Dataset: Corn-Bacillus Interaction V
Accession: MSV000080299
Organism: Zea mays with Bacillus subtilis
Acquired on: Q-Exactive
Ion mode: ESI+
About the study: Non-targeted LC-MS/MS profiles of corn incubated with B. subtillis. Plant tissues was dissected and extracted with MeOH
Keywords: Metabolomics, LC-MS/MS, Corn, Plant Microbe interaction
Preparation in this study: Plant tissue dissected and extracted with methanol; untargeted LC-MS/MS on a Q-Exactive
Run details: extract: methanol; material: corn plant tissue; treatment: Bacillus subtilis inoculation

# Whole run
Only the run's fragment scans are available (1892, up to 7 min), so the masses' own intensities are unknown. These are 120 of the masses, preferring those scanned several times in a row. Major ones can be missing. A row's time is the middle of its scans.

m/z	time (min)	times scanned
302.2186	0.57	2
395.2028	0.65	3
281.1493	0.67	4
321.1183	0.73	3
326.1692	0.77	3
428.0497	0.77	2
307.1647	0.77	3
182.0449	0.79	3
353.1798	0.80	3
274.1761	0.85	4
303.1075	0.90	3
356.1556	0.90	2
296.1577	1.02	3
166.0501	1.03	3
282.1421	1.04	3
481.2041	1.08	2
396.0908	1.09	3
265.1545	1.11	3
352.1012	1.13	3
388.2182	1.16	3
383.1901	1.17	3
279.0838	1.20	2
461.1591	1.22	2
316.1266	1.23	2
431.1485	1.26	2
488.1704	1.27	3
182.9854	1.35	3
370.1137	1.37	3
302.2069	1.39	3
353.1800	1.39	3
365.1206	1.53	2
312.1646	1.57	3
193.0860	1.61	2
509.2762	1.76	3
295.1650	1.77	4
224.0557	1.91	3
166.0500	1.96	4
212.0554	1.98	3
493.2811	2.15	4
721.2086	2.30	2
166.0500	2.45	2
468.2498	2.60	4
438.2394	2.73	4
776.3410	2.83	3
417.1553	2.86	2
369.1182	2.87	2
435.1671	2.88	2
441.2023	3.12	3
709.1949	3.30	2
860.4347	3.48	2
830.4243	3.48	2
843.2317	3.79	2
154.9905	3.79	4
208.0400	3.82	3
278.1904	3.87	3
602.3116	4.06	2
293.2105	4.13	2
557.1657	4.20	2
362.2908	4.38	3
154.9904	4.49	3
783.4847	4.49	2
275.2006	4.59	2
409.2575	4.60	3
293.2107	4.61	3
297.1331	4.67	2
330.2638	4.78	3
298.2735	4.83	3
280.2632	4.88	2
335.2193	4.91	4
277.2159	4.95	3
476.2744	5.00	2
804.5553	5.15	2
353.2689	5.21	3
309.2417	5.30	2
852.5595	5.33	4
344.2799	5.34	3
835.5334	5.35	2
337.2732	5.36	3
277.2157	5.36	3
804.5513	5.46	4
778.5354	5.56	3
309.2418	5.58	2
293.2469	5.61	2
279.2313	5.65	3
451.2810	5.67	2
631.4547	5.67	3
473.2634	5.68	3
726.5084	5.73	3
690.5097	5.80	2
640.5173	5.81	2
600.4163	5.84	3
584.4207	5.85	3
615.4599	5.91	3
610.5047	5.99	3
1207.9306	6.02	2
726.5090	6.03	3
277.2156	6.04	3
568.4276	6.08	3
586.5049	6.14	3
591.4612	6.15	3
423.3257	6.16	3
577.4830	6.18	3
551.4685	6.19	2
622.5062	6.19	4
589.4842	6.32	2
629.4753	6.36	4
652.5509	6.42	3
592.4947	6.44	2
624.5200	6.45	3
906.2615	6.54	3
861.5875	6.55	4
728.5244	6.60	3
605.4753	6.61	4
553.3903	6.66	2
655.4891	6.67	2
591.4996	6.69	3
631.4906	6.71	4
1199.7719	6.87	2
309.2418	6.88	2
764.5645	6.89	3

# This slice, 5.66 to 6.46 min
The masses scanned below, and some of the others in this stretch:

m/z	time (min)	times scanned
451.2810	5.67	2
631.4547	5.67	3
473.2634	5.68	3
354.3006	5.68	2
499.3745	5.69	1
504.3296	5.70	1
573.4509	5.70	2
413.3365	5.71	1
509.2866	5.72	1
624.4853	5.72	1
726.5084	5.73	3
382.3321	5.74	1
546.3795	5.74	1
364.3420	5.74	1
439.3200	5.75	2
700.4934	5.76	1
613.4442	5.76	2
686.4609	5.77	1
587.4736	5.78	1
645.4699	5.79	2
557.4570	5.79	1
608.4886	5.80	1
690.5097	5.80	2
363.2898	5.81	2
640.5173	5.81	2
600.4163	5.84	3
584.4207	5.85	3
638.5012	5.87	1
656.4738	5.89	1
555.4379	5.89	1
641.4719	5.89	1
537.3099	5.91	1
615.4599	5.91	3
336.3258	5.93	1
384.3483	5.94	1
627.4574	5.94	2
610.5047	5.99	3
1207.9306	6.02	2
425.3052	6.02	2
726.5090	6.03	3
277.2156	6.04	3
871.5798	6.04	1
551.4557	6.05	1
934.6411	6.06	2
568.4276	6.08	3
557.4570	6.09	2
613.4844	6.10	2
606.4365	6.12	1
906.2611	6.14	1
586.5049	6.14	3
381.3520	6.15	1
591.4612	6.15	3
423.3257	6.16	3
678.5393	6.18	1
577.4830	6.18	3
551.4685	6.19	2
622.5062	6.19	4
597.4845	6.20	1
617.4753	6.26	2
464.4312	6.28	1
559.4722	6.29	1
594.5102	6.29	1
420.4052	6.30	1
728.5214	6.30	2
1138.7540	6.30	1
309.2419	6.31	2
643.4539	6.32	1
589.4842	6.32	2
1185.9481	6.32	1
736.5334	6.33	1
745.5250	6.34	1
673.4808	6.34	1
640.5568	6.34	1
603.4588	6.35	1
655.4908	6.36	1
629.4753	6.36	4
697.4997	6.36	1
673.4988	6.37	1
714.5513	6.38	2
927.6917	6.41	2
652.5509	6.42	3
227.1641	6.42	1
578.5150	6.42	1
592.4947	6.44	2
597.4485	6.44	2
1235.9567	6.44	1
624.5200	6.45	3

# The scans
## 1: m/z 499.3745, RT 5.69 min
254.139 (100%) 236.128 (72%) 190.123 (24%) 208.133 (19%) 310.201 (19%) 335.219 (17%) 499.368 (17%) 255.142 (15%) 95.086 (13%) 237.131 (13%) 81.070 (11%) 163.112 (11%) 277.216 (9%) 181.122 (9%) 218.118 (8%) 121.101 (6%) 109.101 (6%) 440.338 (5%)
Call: Ion formula probably C27H51N2O6+.
Annotated peaks:
  440.338 = C25H46NO5+
  335.219 = C15H31N2O6+
  310.201 = C17H28NO4+
  277.216 = C18H29O2+
  254.139 = C13H20NO4+
  236.128 = C13H18NO3+
  218.118 = C13H16NO2+
  208.133 = C12H18NO2+
  190.123 = C12H16NO+
  181.122 = C11H17O2+
  163.112 = C11H15O+
  121.101 = C9H13+
  109.101 = C8H13+
  95.086 = C7H11+
  81.070 = C6H9+

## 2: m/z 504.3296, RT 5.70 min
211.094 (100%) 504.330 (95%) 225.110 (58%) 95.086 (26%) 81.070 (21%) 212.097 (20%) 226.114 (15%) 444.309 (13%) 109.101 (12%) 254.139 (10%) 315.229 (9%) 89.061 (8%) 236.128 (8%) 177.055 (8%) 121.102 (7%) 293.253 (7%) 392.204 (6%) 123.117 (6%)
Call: Ion formula probably C27H47NNaO6+. This scan alone may not settle the call.
Annotated peaks:
  504.330 = C27H47NNaO6+ precursor
  444.309 = C25H43NNaO4+
  392.204 = C19H31NNaO6+
  315.229 = C19H32NaO2+
  254.139 = C13H20NO4+
  236.128 = C13H18NO3+
  225.110 = C10H18NaO4+
  211.094 = C9H16NaO4+
  177.055 = C10H9O3+
  123.117 = C9H15+
  121.102 = C9H13+
  109.101 = C8H13+
  95.086 = C7H11+
  81.070 = C6H9+

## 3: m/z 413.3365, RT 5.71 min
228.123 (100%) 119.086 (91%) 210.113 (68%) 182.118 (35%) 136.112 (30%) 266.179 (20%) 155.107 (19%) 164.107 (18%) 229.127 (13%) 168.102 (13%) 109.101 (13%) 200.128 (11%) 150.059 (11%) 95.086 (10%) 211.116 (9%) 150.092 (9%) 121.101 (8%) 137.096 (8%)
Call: Ion formula probably C23H45N2O4+.
Annotated peaks:
  228.123 = C11H18NO4+
  210.113 = C11H16NO3+
  200.128 = C10H18NO3+
  182.118 = C10H16NO2+
  168.102 = C9H14NO2+
  164.107 = C10H14NO+
  155.107 = C9H15O2+
  150.092 = C9H12NO+
  137.096 = C9H13O+
  136.112 = C9H14N+
  121.101 = C9H13+
  119.086 = C9H11+
  109.101 = C8H13+
  95.086 = C7H11+

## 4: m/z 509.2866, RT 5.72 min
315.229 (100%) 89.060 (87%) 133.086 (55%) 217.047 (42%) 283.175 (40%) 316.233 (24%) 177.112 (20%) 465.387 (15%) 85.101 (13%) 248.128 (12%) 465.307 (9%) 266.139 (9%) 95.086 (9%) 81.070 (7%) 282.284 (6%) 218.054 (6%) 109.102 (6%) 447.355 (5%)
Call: Ion C29H42NaO6+, likely [M+Na]+ of C29H42O6; structure open.
Annotated peaks:
  315.229 = C19H32NaO2+
  217.047 = C10H10NaO4+
  95.086 = C7H11+
  85.101 = C6H13+
  81.070 = C6H9+

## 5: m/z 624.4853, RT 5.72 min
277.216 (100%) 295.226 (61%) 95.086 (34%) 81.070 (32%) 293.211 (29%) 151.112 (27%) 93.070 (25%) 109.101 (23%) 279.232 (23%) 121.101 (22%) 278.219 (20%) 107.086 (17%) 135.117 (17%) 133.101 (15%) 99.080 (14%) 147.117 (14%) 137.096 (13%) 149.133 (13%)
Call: Ion formula probably C36H66NO7+.
Annotated peaks:
  295.226 = C18H31O3+
  293.211 = C18H29O3+
  279.232 = C18H31O2+
  277.216 = C18H29O2+
  151.112 = C10H15O+
  149.133 = C11H17+
  147.117 = C11H15+
  137.096 = C9H13O+
  135.117 = C10H15+
  133.101 = C10H13+
  121.101 = C9H13+
  109.101 = C8H13+
  107.086 = C8H11+
  99.080 = C6H11O+
  95.086 = C7H11+
  93.070 = C7H9+
  81.070 = C6H9+

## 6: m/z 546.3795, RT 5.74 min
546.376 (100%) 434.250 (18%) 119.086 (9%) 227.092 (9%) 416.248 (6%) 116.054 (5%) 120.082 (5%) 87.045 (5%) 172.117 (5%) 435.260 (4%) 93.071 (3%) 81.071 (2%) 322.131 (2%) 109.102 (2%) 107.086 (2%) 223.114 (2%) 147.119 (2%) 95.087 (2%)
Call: Ion formula probably C32H52NO6+. This scan alone may not settle the call.

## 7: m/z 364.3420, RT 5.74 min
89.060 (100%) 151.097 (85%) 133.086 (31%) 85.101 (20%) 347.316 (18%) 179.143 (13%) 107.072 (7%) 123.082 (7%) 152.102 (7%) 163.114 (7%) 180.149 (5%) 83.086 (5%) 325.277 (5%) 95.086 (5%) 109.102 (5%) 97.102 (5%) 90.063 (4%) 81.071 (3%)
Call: [M+NH4]+ of C20H42O4; a weak lead is 2-[2-(2-tetradecoxyethoxy)ethoxy]ethanol, CCCCCCCCCCCCCCOCCOCCOCCO or something close to it. Likely class: Organooxygen compounds.
Annotated peaks:
  347.316 = C20H43O4+
  179.143 = C12H19O+
  151.097 = C6H15O4+
  97.102 = C7H13+
  95.086 = C7H11+
  85.101 = C6H13+
  83.086 = C6H11+

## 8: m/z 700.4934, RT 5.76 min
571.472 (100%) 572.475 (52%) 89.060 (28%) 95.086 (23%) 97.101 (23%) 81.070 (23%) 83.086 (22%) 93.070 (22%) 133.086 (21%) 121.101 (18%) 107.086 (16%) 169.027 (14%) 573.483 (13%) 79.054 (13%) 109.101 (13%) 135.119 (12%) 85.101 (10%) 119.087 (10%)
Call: Ion C38H71NO8P+, likely [M+NH4]+ of C38H67O8P; structure open.
Annotated peaks:
  571.472 = C37H63O4+
  169.027 = C4H10O5P+
  121.101 = C9H13+
  109.101 = C8H13+
  107.086 = C8H11+
  97.101 = C7H13+
  95.086 = C7H11+
  93.070 = C7H9+
  85.101 = C6H13+
  83.086 = C6H11+
  81.070 = C6H9+
  79.054 = C6H7+

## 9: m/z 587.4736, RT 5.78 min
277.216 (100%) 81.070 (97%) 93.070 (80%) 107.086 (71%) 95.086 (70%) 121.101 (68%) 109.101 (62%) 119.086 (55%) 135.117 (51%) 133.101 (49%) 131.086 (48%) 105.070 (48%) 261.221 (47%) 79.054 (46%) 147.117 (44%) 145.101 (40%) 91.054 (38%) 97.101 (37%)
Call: Fragments with one fitting formula: 147.117 C11H15+, 145.101 C11H13+, 135.117 C10H15+, 133.101 C10H13+, 131.086 C10H11+, 121.101 C9H13+, 119.086 C9H11+, 109.101 C8H13+, 107.086 C8H11+, 105.070 C8H9+, 97.101 C7H13+, 95.086 C7H11+, 93.070 C7H9+, 91.054 C7H7+, 81.070 C6H9+, 79.054 C6H7+.

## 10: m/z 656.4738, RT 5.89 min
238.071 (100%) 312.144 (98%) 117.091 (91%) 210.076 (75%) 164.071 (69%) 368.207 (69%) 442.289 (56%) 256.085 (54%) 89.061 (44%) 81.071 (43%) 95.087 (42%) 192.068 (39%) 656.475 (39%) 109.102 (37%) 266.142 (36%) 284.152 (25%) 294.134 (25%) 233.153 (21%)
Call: Ion formula probably C36H66NO9+.
Annotated peaks:
  656.475 = C36H66NO9+ precursor
  368.207 = C19H30NO6+
  312.144 = C15H22NO6+
  294.134 = C15H20NO5+
  238.071 = C11H12NO5+
  233.153 = C15H21O2+
  210.076 = C10H12NO4+
  164.071 = C9H10NO2+
  117.091 = C6H13O2+
  81.071 = C6H9+

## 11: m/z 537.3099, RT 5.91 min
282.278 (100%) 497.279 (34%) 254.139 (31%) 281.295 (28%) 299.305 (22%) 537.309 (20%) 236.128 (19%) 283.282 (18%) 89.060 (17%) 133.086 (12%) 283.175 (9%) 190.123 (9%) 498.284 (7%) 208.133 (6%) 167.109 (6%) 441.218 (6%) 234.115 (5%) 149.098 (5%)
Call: Ion formula probably C31H47NaO4P+. Another ion of the same compound would help confirm this.

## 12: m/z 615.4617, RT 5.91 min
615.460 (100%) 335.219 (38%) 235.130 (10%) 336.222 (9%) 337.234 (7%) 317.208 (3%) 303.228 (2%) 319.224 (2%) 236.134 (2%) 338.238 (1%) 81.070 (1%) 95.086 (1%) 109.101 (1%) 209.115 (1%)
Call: Ion C36H64NaO6+, likely [M+Na]+ of C36H64O6; structure open. This scan alone may not settle the call.
Annotated peaks:
  615.460 = C36H64NaO6+ precursor
  337.234 = C18H34NaO4+
  335.219 = C18H32NaO4+
  319.224 = C18H32NaO3+
  317.208 = C18H30NaO3+
  303.228 = C18H32NaO2+
  235.130 = C12H20NaO3+

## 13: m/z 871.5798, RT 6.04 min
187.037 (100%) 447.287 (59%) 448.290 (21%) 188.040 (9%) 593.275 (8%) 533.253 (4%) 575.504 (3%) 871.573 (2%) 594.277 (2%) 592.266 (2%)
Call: Ion formula probably C56H80NaO6+. Another ion of the same compound would help confirm this.
Annotated peaks:
  187.037 = C9H8NaO3+

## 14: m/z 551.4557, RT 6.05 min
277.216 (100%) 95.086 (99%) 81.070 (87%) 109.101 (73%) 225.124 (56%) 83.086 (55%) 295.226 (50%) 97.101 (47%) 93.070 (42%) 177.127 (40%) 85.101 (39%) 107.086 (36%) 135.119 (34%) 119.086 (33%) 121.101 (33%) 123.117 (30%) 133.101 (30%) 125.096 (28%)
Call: Fragments with one fitting formula: 133.101 C10H13+, 123.117 C9H15+, 121.101 C9H13+, 119.086 C9H11+, 109.101 C8H13+, 107.086 C8H11+, 97.101 C7H13+, 95.086 C7H11+, 93.070 C7H9+, 85.101 C6H13+, 83.086 C6H11+, 81.070 C6H9+.

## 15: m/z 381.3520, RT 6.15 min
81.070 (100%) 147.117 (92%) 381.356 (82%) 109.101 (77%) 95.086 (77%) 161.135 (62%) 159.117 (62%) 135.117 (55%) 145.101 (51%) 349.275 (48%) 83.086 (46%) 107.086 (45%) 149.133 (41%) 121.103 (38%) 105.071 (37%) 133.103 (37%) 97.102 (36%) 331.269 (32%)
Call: Fragments with one fitting formula: 159.117 C12H15+, 149.133 C11H17+, 147.117 C11H15+, 145.101 C11H13+, 135.117 C10H15+, 109.101 C8H13+, 107.086 C8H11+, 97.102 C7H13+, 95.086 C7H11+, 83.086 C6H11+, 81.070 C6H9+. Tentative formulas, best first: C28H45+, score 0.44.

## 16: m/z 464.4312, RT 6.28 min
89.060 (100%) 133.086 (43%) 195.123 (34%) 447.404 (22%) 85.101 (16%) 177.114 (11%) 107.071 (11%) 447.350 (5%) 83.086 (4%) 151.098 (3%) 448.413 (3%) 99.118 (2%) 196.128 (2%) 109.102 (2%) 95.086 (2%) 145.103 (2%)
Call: [M+NH4]+ of C26H54O5; a weak lead is 2-[2-[2-(2-octadecoxyethoxy)ethoxy]ethoxy]ethanol, CCCCCCCCCCCCCCCCCCOCCOCCOCCOCCO or something close to it.
Annotated peaks:
  447.404 = C26H55O5+
  195.123 = C8H19O5+
  107.071 = C4H11O3+
  85.101 = C6H13+
  83.086 = C6H11+

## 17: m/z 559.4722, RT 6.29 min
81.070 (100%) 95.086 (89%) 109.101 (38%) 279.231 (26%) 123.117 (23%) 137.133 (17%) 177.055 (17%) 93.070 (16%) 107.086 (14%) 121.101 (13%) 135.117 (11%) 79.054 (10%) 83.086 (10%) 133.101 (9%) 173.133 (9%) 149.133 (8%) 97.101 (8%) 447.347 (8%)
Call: Ion formula probably C36H63O4+.
Annotated peaks:
  447.347 = C28H47O4+
  279.231 = C18H31O2+
  177.055 = C10H9O3+
  173.133 = C13H17+
  149.133 = C11H17+
  137.133 = C10H17+
  135.117 = C10H15+
  133.101 = C10H13+
  123.117 = C9H15+
  121.101 = C9H13+
  109.101 = C8H13+
  107.086 = C8H11+
  97.101 = C7H13+
  95.086 = C7H11+
  93.070 = C7H9+
  83.086 = C6H11+
  81.070 = C6H9+
  79.054 = C6H7+

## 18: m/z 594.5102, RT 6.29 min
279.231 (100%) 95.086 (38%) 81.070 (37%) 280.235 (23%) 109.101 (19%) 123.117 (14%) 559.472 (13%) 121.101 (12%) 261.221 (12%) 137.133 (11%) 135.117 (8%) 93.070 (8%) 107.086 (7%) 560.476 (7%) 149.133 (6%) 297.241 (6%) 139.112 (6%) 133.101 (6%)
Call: Ion formula probably C36H68NO5+.
Annotated peaks:
  559.472 = C36H63O4+
  297.241 = C18H33O3+
  279.231 = C18H31O2+
  261.221 = C18H29O+
  149.133 = C11H17+
  139.112 = C9H15O+
  137.133 = C10H17+
  135.117 = C10H15+
  133.101 = C10H13+
  123.117 = C9H15+
  121.101 = C9H13+
  109.101 = C8H13+
  107.086 = C8H11+
  95.086 = C7H11+
  93.070 = C7H9+
  81.070 = C6H9+

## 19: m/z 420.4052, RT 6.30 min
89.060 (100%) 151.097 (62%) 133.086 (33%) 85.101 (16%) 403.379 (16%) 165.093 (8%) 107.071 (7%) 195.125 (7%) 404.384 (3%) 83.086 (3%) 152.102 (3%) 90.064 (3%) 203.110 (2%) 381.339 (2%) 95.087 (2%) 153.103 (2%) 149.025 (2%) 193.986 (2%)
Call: [M+NH4]+ of C24H50O4; a weak lead is 2-[2-(2-octadecoxyethoxy)ethoxy]ethanol, CCCCCCCCCCCCCCCCCCOCCOCCOCCO or something close to it. Likely class: Organooxygen compounds.
Annotated peaks:
  403.379 = C24H51O4+
  151.097 = C6H15O4+
  85.101 = C6H13+

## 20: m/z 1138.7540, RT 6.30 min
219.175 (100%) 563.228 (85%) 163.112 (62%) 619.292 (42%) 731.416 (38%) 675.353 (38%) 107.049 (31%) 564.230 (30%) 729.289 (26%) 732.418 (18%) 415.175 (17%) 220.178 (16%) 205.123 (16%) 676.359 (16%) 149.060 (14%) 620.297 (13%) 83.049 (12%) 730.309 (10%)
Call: Ion formula probably C69H104NO12+.
Annotated peaks:
  731.416 = C44H59O9+
  729.289 = C41H45O12+
  675.353 = C40H51O9+
  415.175 = C23H27O7+
  219.175 = C15H23O+
  205.123 = C13H17O2+
  163.112 = C11H15O+
  149.060 = C9H9O2+
  107.049 = C7H7O+
  83.049 = C5H7O+
Structure candidates for C69H100O12 [M+NH4]+, most likely first:
  11% CC(C)(C)c1cc(CCC(=O)OC(OC(=O)CCc2cc(C(C)(C)C)c(O)c(C(C)(C)C)c2)(OC(=O)CCc2cc(C(C)(C)C)c(O)c(C(C)(C)C)c2)OC(=O)CCc2cc(C(C)(C)C)c(O)c(C(C)(C)C)c2)cc(C(C)(C)C)c1O
  9% CC(C)(C)c1cc(CCC(=O)OCC(COC(=O)CCc2cc(C(C)(C)C)c(O)c(C(C)(C)C)c2)(COC(=O)CCc2cc(C(C)(C)C)c(O)c(C(C)(C)C)c2)COC(=O)CCc2cc(C(C)(C)C)c(O)c(C(C)(C)C)c2)ccc1O
  80% something else

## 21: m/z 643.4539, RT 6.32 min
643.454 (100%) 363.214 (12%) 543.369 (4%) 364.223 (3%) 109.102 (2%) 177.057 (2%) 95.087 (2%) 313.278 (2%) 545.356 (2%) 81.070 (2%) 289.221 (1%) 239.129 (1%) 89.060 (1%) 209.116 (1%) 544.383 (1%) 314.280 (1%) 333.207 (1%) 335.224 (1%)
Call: Ion formula probably C37H64NaO7+. Another ion of the same compound would help confirm this.
Annotated peaks:
  643.454 = C37H64NaO7+ precursor
  543.369 = C31H52NaO6+
  363.214 = C19H32NaO5+
  333.207 = C20H29O4+
  239.129 = C13H19O4+
  209.116 = C12H17O3+
  81.070 = C6H9+

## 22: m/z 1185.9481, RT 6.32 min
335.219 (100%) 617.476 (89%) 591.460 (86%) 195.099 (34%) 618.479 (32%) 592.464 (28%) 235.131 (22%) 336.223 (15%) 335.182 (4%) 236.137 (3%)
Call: Ion formula probably C72H129O12+. Another ion of the same compound would help confirm this. Much of the strong signal is not assigned to this ion.

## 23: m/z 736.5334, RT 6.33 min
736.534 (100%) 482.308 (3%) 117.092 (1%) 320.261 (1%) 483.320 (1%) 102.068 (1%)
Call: Ion C40H75NNaO9+, likely [M+Na]+ of C40H75NO9; structure open. Likely class: Sphingolipids. This scan alone may not settle the call.
Annotated peaks:
  736.534 = C40H75NNaO9+ precursor
  483.320 = C26H45NO7+•
  482.308 = C24H45NNaO7+

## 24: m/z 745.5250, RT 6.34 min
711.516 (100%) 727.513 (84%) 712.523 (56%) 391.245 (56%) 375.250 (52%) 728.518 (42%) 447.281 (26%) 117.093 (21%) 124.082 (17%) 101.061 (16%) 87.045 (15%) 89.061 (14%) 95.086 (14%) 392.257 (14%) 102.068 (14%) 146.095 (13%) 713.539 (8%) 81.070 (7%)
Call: Losses from the precursor: H2O to 727.513. Fragments with one fitting formula: 101.061 C5H9O2+, 95.086 C7H11+, 89.061 C4H9O2+, 87.045 C4H7O2+, 81.070 C6H9+.

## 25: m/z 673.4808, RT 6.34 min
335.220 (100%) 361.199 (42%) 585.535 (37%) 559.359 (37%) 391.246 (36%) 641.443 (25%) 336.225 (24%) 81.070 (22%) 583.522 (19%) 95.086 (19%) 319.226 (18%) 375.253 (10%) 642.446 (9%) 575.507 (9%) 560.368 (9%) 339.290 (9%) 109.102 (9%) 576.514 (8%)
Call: Ion C37H70O8P+, likely [M+H]+ of C37H69O8P; structure open. This scan alone may not settle the call.
Annotated peaks:
  575.507 = C37H67O4+
  361.199 = C14H34O8P+
  339.290 = C21H39O3+
  335.220 = C20H31O4+
  319.226 = C20H31O3+
  109.102 = C8H13+
  95.086 = C7H11+
  81.070 = C6H9+

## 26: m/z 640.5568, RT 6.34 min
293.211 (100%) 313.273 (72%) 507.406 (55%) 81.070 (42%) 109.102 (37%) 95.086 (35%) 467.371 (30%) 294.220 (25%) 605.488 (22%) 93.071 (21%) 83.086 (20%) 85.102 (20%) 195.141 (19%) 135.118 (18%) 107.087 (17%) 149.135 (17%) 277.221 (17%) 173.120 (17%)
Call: Fragments with one fitting formula: 109.102 C8H13+, 95.086 C7H11+, 93.071 C7H9+, 85.102 C6H13+, 83.086 C6H11+, 81.070 C6H9+.

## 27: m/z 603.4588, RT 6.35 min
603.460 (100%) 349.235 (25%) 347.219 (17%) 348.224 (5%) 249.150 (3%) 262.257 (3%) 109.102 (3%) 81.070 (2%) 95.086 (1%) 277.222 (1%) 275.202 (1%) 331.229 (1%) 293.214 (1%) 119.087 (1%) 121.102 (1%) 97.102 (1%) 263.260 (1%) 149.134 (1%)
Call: Ion C35H64NaO6+, likely [M+Na]+ of C35H64O6; structure open. This scan alone may not settle the call.
Annotated peaks:
  603.460 = C35H64NaO6+ precursor
  349.235 = C19H34NaO4+
  347.219 = C19H32NaO4+
  275.202 = C18H27O2+
  95.086 = C7H11+
  81.070 = C6H9+

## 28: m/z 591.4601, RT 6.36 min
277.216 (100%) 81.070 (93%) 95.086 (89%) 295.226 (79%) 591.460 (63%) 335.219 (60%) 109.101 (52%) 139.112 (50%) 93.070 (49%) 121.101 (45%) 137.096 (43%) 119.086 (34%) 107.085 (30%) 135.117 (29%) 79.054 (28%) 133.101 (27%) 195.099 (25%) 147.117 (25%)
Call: Fragments with one fitting formula: 147.117 C11H15+, 135.117 C10H15+, 133.101 C10H13+, 121.101 C9H13+, 119.086 C9H11+, 109.101 C8H13+, 107.085 C8H11+, 95.086 C7H11+, 93.070 C7H9+, 81.070 C6H9+, 79.054 C6H7+. Tentative formulas, best first: C34H64NaO6+, score 0.12.

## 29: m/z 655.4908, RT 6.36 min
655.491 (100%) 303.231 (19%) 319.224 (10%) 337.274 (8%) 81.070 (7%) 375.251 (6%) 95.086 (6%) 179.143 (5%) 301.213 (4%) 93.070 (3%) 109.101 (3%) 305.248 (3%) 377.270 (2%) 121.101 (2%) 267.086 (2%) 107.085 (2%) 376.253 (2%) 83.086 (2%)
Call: Ion C39H68NaO6+, likely [M+Na]+ of C39H68O6; structure open. This scan alone may not settle the call.
Annotated peaks:
  655.491 = C39H68NaO6+ precursor
  377.270 = C23H37O4+
  337.274 = C21H37O3+
  319.224 = C18H32NaO3+
  305.248 = C20H33O2+
  301.213 = C18H30NaO2+
  267.086 = C13H15O6+
  179.143 = C12H19O+
  121.101 = C9H13+
  109.101 = C8H13+
  107.085 = C8H11+
  95.086 = C7H11+
  93.070 = C7H9+
  83.086 = C6H11+
  81.070 = C6H9+

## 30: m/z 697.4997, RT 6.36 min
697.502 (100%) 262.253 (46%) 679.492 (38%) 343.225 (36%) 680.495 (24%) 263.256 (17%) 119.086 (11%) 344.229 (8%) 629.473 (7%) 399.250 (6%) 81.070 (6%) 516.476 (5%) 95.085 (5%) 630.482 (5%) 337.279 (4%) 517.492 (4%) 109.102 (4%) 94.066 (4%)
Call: Ion formula probably C43H69O7+. Another ion of the same compound would help confirm this.

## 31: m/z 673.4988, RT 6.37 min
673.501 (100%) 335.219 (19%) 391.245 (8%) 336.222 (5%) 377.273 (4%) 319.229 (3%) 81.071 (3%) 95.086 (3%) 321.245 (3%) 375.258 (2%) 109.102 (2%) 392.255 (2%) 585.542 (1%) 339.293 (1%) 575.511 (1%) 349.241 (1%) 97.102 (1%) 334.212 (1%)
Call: Fragments with one fitting formula: 109.102 C8H13+, 95.086 C7H11+, 81.071 C6H9+.

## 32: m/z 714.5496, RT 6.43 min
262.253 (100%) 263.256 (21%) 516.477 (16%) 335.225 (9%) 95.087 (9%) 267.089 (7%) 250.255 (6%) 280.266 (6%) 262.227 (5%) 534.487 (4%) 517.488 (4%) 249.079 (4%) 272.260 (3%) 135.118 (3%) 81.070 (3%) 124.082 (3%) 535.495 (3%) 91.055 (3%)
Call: Appears at about the same time as scan 23, and the two masses fit one molecule, C40H75NO9, as [M+Na]+ there and [M+H]+ here. Tentatively the lipid HexCer 34:2;O3 (C40H75NO9, [M+H]+). This scan alone may not settle the call.
Annotated peaks:
  534.487 = C34H64NO3+
  516.477 = C34H62NO2+
  262.253 = C18H32N+
  95.087 = C7H11+

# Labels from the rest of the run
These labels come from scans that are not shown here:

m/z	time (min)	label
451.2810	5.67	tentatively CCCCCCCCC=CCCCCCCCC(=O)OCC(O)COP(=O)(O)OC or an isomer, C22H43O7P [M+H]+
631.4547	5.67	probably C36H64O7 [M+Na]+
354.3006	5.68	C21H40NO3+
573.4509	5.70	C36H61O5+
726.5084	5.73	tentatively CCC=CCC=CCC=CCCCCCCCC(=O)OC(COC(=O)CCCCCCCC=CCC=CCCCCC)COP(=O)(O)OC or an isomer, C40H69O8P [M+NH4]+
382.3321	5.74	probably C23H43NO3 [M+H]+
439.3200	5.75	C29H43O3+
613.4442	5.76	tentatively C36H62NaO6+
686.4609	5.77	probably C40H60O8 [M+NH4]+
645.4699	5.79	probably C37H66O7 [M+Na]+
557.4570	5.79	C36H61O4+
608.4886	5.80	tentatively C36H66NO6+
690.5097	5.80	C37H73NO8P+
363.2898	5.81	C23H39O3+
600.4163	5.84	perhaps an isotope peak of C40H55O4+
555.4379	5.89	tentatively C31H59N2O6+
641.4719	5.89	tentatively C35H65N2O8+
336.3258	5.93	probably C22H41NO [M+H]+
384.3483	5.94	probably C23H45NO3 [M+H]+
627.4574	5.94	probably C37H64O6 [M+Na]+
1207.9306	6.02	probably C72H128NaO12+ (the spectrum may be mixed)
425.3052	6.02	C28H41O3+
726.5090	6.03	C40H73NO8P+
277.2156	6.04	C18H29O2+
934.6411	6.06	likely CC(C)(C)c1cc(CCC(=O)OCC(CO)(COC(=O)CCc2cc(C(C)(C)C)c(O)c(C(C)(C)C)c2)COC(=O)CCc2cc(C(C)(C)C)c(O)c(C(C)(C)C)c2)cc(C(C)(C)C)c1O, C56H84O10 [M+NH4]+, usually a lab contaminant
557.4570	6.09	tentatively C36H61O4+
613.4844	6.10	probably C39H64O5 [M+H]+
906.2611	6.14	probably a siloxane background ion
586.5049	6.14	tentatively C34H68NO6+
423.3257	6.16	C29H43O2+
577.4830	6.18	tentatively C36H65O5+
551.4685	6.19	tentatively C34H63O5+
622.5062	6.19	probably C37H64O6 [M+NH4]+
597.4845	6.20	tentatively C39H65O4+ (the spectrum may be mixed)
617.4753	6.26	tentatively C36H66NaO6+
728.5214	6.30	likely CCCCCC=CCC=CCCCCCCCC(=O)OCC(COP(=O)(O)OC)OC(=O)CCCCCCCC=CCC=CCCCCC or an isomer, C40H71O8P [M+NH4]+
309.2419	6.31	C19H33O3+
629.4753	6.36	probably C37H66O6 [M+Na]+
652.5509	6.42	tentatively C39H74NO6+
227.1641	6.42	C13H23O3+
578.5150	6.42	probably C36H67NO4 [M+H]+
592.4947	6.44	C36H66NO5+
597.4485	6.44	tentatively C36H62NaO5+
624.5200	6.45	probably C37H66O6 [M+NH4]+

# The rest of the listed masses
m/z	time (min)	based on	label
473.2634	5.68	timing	probably [M+Na]+ of the molecule that gives 451.2810 (tentatively CCCCCCCCC=CCCCCCCCC(=O)OCC(O)COP(=O)(O)OC or an isomer)
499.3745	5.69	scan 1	tentatively C27H51N2O6+
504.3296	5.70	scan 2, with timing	tentatively C27H47NNaO6+, though it may just be [M+NH4]+ of the molecule that gives 509.2866 (C29H42O6)
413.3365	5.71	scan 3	tentatively C23H45N2O4+
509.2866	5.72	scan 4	probably C29H42O6 [M+Na]+
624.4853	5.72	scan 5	tentatively C36H66NO7+
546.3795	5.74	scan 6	tentatively C32H52NO6+
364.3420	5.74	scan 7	tentatively 2-[2-(2-tetradecoxyethoxy)ethoxy]ethanol or an isomer, C20H42O4 [M+NH4]+, usually a lab contaminant
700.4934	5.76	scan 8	probably C38H67O8P [M+NH4]+
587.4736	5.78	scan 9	unassigned
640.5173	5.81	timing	probably [M+NH4]+ of the molecule that gives 645.4699 (C37H66O7)
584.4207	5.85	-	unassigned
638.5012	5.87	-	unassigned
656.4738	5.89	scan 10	tentatively C36H66NO9+
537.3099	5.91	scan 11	tentatively C31H47NaO4P+
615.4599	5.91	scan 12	probably C36H64O6 [M+Na]+
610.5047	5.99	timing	probably [M+NH4]+ of the molecule that gives 615.4599 (C36H64O6)
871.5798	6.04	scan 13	tentatively C56H80NaO6+
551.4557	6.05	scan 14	unassigned
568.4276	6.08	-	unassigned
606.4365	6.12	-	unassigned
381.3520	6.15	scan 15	unassigned
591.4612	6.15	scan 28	unassigned
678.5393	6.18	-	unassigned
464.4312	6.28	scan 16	tentatively 2-[2-[2-(2-octadecoxyethoxy)ethoxy]ethoxy]ethanol or an isomer, C26H54O5 [M+NH4]+, usually a lab contaminant
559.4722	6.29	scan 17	tentatively C36H63O4+
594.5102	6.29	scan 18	tentatively C36H68NO5+
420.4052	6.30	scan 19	tentatively 2-[2-(2-octadecoxyethoxy)ethoxy]ethanol or an isomer, C24H50O4 [M+NH4]+, usually a lab contaminant
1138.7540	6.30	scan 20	tentatively C69H104NO12+
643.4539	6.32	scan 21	tentatively C37H64NaO7+
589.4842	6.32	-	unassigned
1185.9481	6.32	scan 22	tentatively C72H129O12+ (the spectrum may be mixed)
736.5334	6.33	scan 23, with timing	probably [M+Na]+ of the molecule that gives 714.5513 (tentatively HexCer 34:2;O3)
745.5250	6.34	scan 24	unassigned
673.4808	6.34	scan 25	probably C37H69O8P [M+H]+
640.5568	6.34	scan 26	unassigned
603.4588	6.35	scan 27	probably C35H64O6 [M+Na]+
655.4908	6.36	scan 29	probably C39H68O6 [M+Na]+
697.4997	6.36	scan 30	tentatively C43H69O7+
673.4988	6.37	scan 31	unassigned
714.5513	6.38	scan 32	tentatively HexCer 34:2;O3, C40H75NO9 [M+H]+
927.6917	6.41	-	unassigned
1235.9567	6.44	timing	probably [2M+Na]+ of the molecule that gives 624.5200 (C37H66O6)

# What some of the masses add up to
- At 5.67 min, 2 masses probably come from one molecule, tentatively CCCCCCCCC=CCCCCCCCC(=O)OCC(O)COP(=O)(O)OC or an isomer (C22H43O7P): 451.2810 [M+H]+ and 473.2634 [M+Na]+.
- At 5.79 min, 2 masses probably come from one molecule, C37H66O7: 645.4699 [M+Na]+ and 640.5173 [M+NH4]+.
- At 5.91 min, 2 masses probably come from one molecule, C36H64O6: 615.4599 [M+Na]+ and 610.5047 [M+NH4]+.
- At 6.38 min, 2 masses probably come from one molecule, tentatively HexCer 34:2;O3 (C40H75NO9): 714.5513 [M+H]+ and 736.5334 [M+Na]+.
- At 6.45 min, 2 masses probably come from one molecule, C37H66O6: 624.5200 [M+NH4]+ and 1235.9567 [2M+Na]+.